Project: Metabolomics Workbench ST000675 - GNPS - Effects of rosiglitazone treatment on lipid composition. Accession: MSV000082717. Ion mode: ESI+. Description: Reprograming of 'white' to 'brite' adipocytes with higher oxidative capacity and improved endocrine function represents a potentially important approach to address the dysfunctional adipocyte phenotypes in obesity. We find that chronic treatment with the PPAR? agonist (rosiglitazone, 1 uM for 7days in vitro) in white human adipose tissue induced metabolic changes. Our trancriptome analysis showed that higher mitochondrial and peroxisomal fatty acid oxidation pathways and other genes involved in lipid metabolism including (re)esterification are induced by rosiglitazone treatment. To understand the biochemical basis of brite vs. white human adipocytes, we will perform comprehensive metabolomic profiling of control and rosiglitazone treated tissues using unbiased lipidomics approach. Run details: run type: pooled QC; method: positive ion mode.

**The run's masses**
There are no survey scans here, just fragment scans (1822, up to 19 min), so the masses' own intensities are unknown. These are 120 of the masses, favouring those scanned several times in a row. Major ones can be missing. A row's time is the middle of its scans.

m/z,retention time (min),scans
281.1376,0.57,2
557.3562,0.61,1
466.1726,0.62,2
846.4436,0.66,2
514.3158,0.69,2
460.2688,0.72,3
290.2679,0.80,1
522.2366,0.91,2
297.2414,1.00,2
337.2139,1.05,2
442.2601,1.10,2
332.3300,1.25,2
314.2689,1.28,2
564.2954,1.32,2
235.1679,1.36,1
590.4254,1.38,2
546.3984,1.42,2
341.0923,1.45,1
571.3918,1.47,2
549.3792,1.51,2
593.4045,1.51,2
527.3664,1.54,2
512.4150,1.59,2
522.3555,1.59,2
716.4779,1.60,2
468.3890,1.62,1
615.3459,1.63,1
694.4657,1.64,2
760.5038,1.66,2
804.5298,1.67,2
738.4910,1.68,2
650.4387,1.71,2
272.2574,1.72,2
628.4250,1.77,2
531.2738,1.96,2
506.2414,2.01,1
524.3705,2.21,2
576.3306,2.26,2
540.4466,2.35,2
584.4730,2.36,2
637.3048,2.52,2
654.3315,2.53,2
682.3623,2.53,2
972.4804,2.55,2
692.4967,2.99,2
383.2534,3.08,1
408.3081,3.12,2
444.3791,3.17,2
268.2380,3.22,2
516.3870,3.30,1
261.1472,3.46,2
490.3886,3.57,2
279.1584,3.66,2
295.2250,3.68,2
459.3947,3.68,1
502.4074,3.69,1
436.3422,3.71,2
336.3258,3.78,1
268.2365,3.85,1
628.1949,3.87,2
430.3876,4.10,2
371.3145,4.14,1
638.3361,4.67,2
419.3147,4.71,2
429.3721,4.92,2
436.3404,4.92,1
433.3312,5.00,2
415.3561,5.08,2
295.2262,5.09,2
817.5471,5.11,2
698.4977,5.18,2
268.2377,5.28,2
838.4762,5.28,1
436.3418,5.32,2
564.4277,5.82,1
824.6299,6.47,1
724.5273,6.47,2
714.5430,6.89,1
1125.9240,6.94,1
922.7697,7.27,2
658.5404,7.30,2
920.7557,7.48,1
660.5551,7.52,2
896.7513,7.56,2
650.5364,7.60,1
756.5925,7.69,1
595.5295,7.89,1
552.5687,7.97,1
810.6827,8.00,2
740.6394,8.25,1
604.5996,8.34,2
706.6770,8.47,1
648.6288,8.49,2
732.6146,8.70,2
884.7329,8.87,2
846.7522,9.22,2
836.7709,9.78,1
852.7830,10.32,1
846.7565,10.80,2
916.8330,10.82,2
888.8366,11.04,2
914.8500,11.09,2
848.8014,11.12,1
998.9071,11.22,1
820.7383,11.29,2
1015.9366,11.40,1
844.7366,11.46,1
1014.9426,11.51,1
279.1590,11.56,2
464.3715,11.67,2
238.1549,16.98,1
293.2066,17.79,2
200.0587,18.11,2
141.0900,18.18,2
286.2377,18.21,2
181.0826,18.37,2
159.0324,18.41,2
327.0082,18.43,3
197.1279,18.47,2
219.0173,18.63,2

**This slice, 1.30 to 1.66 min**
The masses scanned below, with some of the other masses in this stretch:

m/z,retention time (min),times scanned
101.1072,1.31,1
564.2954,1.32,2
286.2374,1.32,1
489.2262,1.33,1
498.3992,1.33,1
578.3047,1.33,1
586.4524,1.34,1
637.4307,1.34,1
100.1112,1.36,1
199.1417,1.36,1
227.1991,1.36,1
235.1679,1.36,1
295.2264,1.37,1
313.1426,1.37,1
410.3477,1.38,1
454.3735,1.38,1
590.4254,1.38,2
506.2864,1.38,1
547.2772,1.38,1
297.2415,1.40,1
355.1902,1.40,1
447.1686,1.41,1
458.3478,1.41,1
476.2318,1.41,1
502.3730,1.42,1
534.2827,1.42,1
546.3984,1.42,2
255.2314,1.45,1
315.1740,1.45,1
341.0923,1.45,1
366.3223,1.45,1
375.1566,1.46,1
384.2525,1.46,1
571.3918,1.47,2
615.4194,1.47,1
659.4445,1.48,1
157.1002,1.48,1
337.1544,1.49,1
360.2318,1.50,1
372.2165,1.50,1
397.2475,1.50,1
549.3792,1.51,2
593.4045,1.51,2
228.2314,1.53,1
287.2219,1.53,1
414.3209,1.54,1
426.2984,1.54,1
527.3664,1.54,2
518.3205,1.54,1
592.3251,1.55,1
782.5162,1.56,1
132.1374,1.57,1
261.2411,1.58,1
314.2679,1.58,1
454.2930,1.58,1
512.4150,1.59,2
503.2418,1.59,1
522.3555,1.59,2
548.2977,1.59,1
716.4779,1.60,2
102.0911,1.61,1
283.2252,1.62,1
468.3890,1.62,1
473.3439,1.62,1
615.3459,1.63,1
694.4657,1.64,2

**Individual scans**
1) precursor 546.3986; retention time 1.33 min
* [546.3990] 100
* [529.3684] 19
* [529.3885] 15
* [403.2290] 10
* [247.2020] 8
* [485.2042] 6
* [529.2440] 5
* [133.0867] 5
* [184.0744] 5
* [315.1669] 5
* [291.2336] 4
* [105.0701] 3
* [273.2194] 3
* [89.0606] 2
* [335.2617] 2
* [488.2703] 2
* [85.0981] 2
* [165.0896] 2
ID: Ion formula probably C29H56NO8+.

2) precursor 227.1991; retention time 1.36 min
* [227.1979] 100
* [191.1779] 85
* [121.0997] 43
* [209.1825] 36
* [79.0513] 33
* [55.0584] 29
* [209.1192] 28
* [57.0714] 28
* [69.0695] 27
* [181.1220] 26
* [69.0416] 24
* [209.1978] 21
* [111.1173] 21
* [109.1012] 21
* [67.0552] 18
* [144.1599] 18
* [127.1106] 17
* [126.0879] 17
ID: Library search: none. No formula scored well. Neutral losses: 2 H2O to 191.1779. Fragments with one fitting formula: 111.1173 C8H15+, 109.1012 C8H13+, 69.0695 C5H9+.

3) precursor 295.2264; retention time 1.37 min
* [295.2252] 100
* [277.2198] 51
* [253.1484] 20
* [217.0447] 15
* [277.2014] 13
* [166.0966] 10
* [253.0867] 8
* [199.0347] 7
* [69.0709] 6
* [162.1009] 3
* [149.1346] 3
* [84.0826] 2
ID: Ion formula probably C18H31O3+. This spectrum alone may not be enough to confirm it.

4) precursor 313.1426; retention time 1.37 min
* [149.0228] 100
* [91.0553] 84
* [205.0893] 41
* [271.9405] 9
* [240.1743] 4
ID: Likely Benzyl butyl phthalate, CCCCOC(=O)c1ccccc1C(=O)OCc1ccccc1 or a close isomer (C19H20O4, [M+H]+). (p = 0.81). Likely class: Benzene and substituted derivatives.
Annotated peaks:
  149.0228 C8H5O3+
  91.0553 C7H7+
Structure candidates for C19H20O4 [M+H]+, most likely first:
  0.45 Benzyl butyl phthalate, CCCCOC(=O)c1ccccc1C(=O)OCc1ccccc1
  0.55 something else

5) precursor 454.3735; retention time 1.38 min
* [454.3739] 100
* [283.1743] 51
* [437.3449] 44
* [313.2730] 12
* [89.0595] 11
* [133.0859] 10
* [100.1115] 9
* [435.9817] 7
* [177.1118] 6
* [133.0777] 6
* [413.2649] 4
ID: [M+NH4]+ of C23H48O7; a weak lead is CCCCCCCCCCCOCCOCCOCCOCCOCCOCCO or something close to it. (p = 0.50). Likely class: Organooxygen compounds.
Annotated peaks:
  454.3739 C23H52NO7+ precursor
  437.3449 C23H49O7+
  283.1743 C12H27O7+
  177.1118 C8H17O4+
  133.0859 C6H13O3+
  89.0595 C4H9O2+
Structure candidates for C23H48O7 [M+NH4]+, most likely first:
  0.39 CCCCCCCCCCCOCCOCCOCCOCCOCCOCCO
  0.03 CCCCCCCCCC(C)OCCOCCOCCOCCOCCOCCO (in silico)
  0.58 something else

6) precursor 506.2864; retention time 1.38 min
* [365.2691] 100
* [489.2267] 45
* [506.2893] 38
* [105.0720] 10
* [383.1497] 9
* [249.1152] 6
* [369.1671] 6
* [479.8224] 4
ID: Ion formula probably C24H45NO8P+. (p = 0.69). Likely class: Glycerophospholipids.
Annotated peaks:
  506.2893 C24H45NO8P+ precursor
  369.1671 C15H30O8P+
  365.2691 C22H37O4+

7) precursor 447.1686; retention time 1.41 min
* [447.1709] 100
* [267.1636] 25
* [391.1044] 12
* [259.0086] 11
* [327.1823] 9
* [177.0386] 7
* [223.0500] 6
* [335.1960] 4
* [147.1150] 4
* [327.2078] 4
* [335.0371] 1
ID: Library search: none. Tentative formulas, best first: C21H27N4O5S+ 0.17. Neutral losses: C4H8 to 391.1044.

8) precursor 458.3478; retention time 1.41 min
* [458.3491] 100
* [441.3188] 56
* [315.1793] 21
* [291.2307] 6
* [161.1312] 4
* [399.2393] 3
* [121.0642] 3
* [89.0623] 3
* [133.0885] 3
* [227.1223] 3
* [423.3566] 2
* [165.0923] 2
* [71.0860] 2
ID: C25H48NO6+; most likely C25H44O6 as [M+NH4]+. No structure assigned. (p = 0.98). Likely class: Benzene and substituted derivatives.
Annotated peaks:
  458.3491 C25H48NO6+ precursor
  441.3188 C25H45O6+
  315.1793 C16H27O6+
  121.0642 C8H9O+
Structure candidates for C25H44O6 [M+NH4]+, most likely first:
  0.50 CCCCCCC(C)(C)c1ccc(OCCOCCOCCOCCOCCO)cc1
  0.06 CCCCCCCCCc1ccc(OCCOCCOCCOCCOCCO)cc1
  0.04 CCC(C)CCC(CC)c1ccc(OCCOCCOCCOCCOCCO)cc1
  0.04 CCCCCC(C)(CC)c1ccc(OCCOCCOCCOCCOCCO)cc1
  0.36 something else

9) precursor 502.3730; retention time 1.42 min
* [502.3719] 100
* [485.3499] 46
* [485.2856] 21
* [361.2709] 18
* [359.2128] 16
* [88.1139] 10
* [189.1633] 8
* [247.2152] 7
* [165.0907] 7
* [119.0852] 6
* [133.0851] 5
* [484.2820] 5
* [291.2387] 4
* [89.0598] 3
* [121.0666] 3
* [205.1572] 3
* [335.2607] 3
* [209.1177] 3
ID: [M+NH4]+ of C27H48O7; a weak lead is CCCCCCCCCc1ccc(OCCOCCOCCOCCOCCOCCO)cc1 or something close to it. (p = 0.51).
Annotated peaks:
  502.3719 C27H52NO7+ precursor
  485.3499 C27H49O7+
  209.1177 C12H17O3+
  189.1633 C14H21+
  165.0907 C10H13O2+
  119.0852 C9H11+
Structure candidates for C27H48O7 [M+NH4]+, most likely first:
  0.37 CCCCCCCCCc1ccc(OCCOCCOCCOCCOCCOCCO)cc1
  0.05 CCCCCCC(C)(C)c1ccc(OCCOCCOCCOCCOCCOCCO)cc1
  0.04 CCC(C)CCC(CC)c1ccc(OCCOCCOCCOCCOCCOCCO)cc1
  0.03 CCCCCC(C)(CC)c1ccc(OCCOCCOCCOCCOCCOCCO)cc1
  0.51 something else

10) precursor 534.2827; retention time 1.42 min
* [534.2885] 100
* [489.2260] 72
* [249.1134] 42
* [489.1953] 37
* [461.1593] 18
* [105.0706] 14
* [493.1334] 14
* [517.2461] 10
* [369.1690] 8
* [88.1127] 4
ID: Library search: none. No formula scored well. Neutral losses: C2H7N to 489.2260. Fragments with one fitting formula: 105.0706 C8H9+, 88.1127 C5H14N+.

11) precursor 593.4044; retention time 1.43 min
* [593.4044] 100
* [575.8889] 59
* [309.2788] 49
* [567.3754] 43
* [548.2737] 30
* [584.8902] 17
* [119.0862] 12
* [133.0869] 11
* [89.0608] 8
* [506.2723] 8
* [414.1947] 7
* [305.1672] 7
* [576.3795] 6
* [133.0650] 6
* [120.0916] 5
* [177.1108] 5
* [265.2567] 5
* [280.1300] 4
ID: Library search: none. No formula scored well. Neutral losses: NH3 to 576.3795. Fragments with one fitting formula: 119.0862 C9H11+, 89.0608 C4H9O2+.

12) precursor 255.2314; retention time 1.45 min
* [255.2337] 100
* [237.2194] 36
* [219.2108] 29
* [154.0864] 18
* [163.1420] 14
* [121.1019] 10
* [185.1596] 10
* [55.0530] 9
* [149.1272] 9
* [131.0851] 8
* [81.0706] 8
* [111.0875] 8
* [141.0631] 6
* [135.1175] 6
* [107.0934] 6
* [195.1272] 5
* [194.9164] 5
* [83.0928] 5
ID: C16H31O2+; most likely C16H30O2 as [M+H]+. No structure assigned.

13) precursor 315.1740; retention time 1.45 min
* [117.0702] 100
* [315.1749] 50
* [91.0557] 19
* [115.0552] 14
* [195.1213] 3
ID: Ion formula probably C23H23O+. (p = 0.78).
Annotated peaks:
  315.1749 C23H23O+ precursor
  117.0702 C9H9+
  115.0552 C9H7+
  91.0557 C7H7+

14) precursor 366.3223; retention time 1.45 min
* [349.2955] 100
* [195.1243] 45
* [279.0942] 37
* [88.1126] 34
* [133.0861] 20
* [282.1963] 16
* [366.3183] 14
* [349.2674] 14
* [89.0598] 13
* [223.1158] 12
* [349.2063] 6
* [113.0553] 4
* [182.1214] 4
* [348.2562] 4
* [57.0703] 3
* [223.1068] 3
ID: The ion is C19H44NO5+. (p = 0.94). Likely class: Organooxygen compounds.
Annotated peaks:
  366.3183 C19H44NO5+ precursor
  349.2955 C19H41O5+
  195.1243 C8H19O5+

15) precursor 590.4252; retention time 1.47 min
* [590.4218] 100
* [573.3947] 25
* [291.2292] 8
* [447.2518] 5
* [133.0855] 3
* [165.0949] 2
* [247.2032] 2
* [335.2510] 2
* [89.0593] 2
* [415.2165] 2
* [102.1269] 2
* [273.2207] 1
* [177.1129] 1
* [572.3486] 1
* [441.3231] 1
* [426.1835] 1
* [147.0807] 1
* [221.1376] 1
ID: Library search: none. No formula scored well. Fragments with one fitting formula: 102.1269 C6H16N+, 89.0593 C4H9O2+.

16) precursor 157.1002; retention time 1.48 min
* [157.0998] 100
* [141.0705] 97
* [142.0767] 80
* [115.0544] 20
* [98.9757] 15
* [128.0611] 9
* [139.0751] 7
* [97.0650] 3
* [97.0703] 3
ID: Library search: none. Tentative formulas, best first: C12H13+ 0.90. Assuming C12H13+: fragment formulas: 141.0705 C11H9+, 115.0544 C9H7+. Neutral losses: C3H6 to 115.0544.

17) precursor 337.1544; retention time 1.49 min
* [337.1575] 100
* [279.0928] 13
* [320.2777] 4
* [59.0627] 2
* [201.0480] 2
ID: Ion formula probably C23H22NaO+. Another ion of the same compound would help confirm this.

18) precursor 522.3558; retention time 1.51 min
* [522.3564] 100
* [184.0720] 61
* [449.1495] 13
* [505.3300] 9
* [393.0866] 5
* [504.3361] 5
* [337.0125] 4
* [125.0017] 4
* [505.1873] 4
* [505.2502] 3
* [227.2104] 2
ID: The ion is C26H53NO7P+. This scan alone may not settle the call. (p = 0.97).
Annotated peaks:
  522.3564 C26H53NO7P+ precursor
  505.3300 C26H50O7P+

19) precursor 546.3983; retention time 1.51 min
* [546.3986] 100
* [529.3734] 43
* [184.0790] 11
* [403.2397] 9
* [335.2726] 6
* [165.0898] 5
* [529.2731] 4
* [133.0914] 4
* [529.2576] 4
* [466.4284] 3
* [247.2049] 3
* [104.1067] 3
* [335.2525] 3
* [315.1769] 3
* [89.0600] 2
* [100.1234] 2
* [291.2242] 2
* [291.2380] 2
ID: C29H56NO8+; most likely C29H52O8 as [M+NH4]+. No structure assigned. This scan alone may not settle the call. (p = 0.87).
Annotated peaks:
  546.3986 C29H56NO8+ precursor
  529.3734 C29H53O8+
  247.2049 C17H27O+
Structure candidates for C29H52O8 [M+NH4]+, most likely first:
  0.25 CCCCCCC(C)(C)c1ccc(OCCOCCOCCOCCOCCOCCOCCO)cc1
  0.12 CCCCCCCCCc1ccc(OCCOCCOCCOCCOCCOCCOCCO)cc1
  0.04 CCC(C)CCC(CC)c1ccc(OCCOCCOCCOCCOCCOCCOCCO)cc1
  0.03 CC(C)CCCCCCc1ccc(OCCOCCOCCOCCOCCOCCOCCO)cc1
  0.56 something else

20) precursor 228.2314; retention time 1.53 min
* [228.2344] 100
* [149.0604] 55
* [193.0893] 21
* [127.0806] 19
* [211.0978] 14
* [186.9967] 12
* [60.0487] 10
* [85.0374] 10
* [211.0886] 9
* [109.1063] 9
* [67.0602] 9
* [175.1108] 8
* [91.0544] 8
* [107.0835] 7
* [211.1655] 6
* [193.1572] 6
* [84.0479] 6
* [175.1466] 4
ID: Ion formula probably C14H30NO+. This spectrum alone may not be enough to confirm it.

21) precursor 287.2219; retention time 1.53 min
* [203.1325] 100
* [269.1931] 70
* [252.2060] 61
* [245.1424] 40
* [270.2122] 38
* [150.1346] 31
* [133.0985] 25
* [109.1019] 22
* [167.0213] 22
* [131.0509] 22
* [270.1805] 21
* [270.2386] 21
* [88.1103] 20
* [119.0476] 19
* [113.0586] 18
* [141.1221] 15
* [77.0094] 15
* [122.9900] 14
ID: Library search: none. No formula scored well. Fragments with one fitting formula: 109.1019 C8H13+.

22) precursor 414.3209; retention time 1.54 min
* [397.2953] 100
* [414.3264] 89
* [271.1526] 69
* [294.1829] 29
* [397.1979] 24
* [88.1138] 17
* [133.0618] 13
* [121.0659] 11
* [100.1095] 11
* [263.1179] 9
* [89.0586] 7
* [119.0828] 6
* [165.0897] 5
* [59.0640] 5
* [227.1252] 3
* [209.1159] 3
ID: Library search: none. Tentative formulas, best first: C23H44NO5+ 0.69. Assuming C23H44NO5+: assigned ions: 397.2953 C23H41O5+, 271.1526 C14H23O5+, 121.0659 C8H9O+. Neutral losses: NH3 to 397.2953.

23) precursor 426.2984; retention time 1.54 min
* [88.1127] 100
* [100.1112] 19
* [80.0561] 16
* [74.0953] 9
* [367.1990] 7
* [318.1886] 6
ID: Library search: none. No formula scored well. Fragments with one fitting formula: 100.1112 C6H14N+, 88.1127 C5H14N+, 74.0953 C4H12N+.

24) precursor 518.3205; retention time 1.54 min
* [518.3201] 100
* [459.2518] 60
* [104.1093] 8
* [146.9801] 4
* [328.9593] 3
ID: Probably LPC 16:0, C24H50NO7P, as [M+Na]+. (p = 0.79).
Annotated peaks:
  518.3201 C24H50NNaO7P+ precursor
  459.2518 C21H41NaO7P+

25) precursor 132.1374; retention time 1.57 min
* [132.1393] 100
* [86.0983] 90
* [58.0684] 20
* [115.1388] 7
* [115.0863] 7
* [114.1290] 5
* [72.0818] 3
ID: Ion formula probably C7H18NO+. This scan alone may not settle the call. Some main peaks are unassigned, so the spectrum may be mixed.

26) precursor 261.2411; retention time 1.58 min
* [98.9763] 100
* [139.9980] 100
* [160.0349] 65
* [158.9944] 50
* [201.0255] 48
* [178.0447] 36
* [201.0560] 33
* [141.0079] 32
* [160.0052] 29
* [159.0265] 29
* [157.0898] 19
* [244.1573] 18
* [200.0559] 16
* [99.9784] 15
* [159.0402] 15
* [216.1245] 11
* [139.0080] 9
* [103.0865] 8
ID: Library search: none. No formula scored well.

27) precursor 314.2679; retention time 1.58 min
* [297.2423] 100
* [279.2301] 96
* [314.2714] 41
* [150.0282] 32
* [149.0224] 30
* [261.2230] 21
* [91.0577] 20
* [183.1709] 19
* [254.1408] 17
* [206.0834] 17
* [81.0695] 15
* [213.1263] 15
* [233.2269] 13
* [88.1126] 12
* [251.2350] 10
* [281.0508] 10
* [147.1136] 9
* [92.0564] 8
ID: C18H36NO3+; most likely C18H32O3 as [M+NH4]+. No structure assigned. This scan alone may not settle the call. (p = 0.87).
Annotated peaks:
  314.2714 C18H36NO3+ precursor
  297.2423 C18H33O3+
  279.2301 C18H31O2+
  261.2230 C18H29O+
  233.2269 C17H29+
  81.0695 C6H9+

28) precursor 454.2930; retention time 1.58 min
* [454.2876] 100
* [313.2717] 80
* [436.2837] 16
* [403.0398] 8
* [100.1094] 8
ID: Level 3: LPE 16:0 | C21H44NO7P | [M+H]+.
Annotated peaks:
  436.2837 C21H43NO6P+
  313.2717 C19H37O3+

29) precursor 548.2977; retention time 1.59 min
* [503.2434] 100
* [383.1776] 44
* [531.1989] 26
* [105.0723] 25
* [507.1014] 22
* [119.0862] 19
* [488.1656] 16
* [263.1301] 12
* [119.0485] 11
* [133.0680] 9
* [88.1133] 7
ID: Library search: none. No formula scored well. Neutral losses: C2H7N to 503.2434. Fragments with one fitting formula: 119.0862 C9H11+, 88.1133 C5H14N+.

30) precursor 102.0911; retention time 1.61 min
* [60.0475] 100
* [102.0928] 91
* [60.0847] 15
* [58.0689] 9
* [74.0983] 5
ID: Ion formula probably C5H12NO+.

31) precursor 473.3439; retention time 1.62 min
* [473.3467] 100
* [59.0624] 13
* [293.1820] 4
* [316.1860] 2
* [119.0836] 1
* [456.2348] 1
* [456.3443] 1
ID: The ion is C24H50NaO7+. Another ion of the same compound would help confirm this.

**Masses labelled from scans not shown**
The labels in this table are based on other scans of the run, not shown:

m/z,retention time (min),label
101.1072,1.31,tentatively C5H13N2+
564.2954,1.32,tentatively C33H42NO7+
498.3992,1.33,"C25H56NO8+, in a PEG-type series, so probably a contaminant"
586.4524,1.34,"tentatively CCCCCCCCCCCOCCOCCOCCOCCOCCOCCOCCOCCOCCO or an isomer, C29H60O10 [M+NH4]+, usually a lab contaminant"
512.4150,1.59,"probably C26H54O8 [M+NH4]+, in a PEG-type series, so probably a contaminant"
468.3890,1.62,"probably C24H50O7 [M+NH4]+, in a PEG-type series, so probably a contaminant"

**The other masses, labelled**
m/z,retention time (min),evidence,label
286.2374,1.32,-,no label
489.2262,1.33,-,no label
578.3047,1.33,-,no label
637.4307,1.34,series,"probably an ethoxylated polymer, one of a series 44.026 Da apart in neutral mass"
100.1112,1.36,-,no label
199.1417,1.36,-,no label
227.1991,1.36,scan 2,no label
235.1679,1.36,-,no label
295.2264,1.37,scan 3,tentatively C18H31O3+
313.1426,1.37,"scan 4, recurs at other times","likely Benzyl butyl phthalate or an isomer, C19H20O4 [M+H]+, usually a lab contaminant (perhaps background, or a peak's tail)"
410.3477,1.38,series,"probably an ethoxylated polymer, one of a series 44.026 Da apart in neutral mass"
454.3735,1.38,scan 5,"tentatively CCCCCCCCCCCOCCOCCOCCOCCOCCOCCO or an isomer, C23H48O7 [M+NH4]+, usually a lab contaminant"
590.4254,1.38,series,"probably an ethoxylated polymer, one of a series 44.026 Da apart in neutral mass"
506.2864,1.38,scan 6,tentatively C24H45NO8P+
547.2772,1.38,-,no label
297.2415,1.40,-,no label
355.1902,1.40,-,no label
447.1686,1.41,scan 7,no label
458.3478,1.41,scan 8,"probably C25H44O6 [M+NH4]+, in a PEG-type series, so probably a contaminant"
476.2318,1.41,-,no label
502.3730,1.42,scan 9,"tentatively CCCCCCCCCc1ccc(OCCOCCOCCOCCOCCOCCO)cc1 or an isomer, C27H48O7 [M+NH4]+, usually a lab contaminant"
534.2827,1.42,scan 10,no label
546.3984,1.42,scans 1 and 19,"probably C29H52O8 [M+NH4]+, in a PEG-type series, so probably a contaminant"
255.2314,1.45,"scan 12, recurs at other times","probably C16H30O2 [M+H]+ (perhaps background, or a peak's tail)"
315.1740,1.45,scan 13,tentatively C23H23O+
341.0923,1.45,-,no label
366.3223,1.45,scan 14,"C19H44NO5+, in a PEG-type series, so probably a contaminant"
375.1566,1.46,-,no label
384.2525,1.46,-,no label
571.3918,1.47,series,"probably an ethoxylated polymer, one of a series 44.026 Da apart in neutral mass"
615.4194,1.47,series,"probably an ethoxylated polymer, one of a series 44.026 Da apart in neutral mass"
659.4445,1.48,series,"probably an ethoxylated polymer, one of a series 44.026 Da apart in neutral mass"
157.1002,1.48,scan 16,no label
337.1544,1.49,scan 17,tentatively C23H22NaO+
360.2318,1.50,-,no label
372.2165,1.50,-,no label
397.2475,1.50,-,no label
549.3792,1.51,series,"probably an ethoxylated polymer, one of a series 44.026 Da apart in neutral mass"
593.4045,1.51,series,"probably an ethoxylated polymer, one of a series 44.026 Da apart in neutral mass"
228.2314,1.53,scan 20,tentatively C14H30NO+
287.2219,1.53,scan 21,no label
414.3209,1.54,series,"probably an ethoxylated polymer, one of a series 44.026 Da apart in neutral mass"
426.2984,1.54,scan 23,no label
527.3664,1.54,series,"probably an ethoxylated polymer, one of a series 44.026 Da apart in neutral mass"
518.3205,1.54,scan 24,"likely LPC 16:0, C24H50NO7P [M+Na]+"
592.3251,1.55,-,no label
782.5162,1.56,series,"probably an ethoxylated polymer, one of a series 44.026 Da apart in neutral mass"
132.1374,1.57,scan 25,tentatively C7H18NO+ (the spectrum may be mixed)
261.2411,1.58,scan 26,no label
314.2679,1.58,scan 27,probably C18H32O3 [M+NH4]+
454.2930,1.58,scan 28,"LPE 16:0, C21H44NO7P [M+H]+"
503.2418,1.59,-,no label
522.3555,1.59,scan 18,probably C26H53NO7P+
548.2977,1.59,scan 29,no label
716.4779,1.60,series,"probably an ethoxylated polymer, one of a series 44.026 Da apart in neutral mass"
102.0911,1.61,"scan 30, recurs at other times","tentatively C5H12NO+ (perhaps background, or a peak's tail)"
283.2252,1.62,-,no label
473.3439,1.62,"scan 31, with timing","probably [M+Na]+ of the molecule that gives 468.3890 (C24H50O7), in a PEG-type series, so probably a contaminant"
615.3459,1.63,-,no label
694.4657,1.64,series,"probably an ethoxylated polymer, one of a series 44.026 Da apart in neutral mass"

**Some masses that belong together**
- At 1.62 min, 2 masses probably come from one molecule, C24H50O7, in a PEG-type series, so probably a contaminant: 468.3890 [M+NH4]+ and 473.3439 [M+Na]+.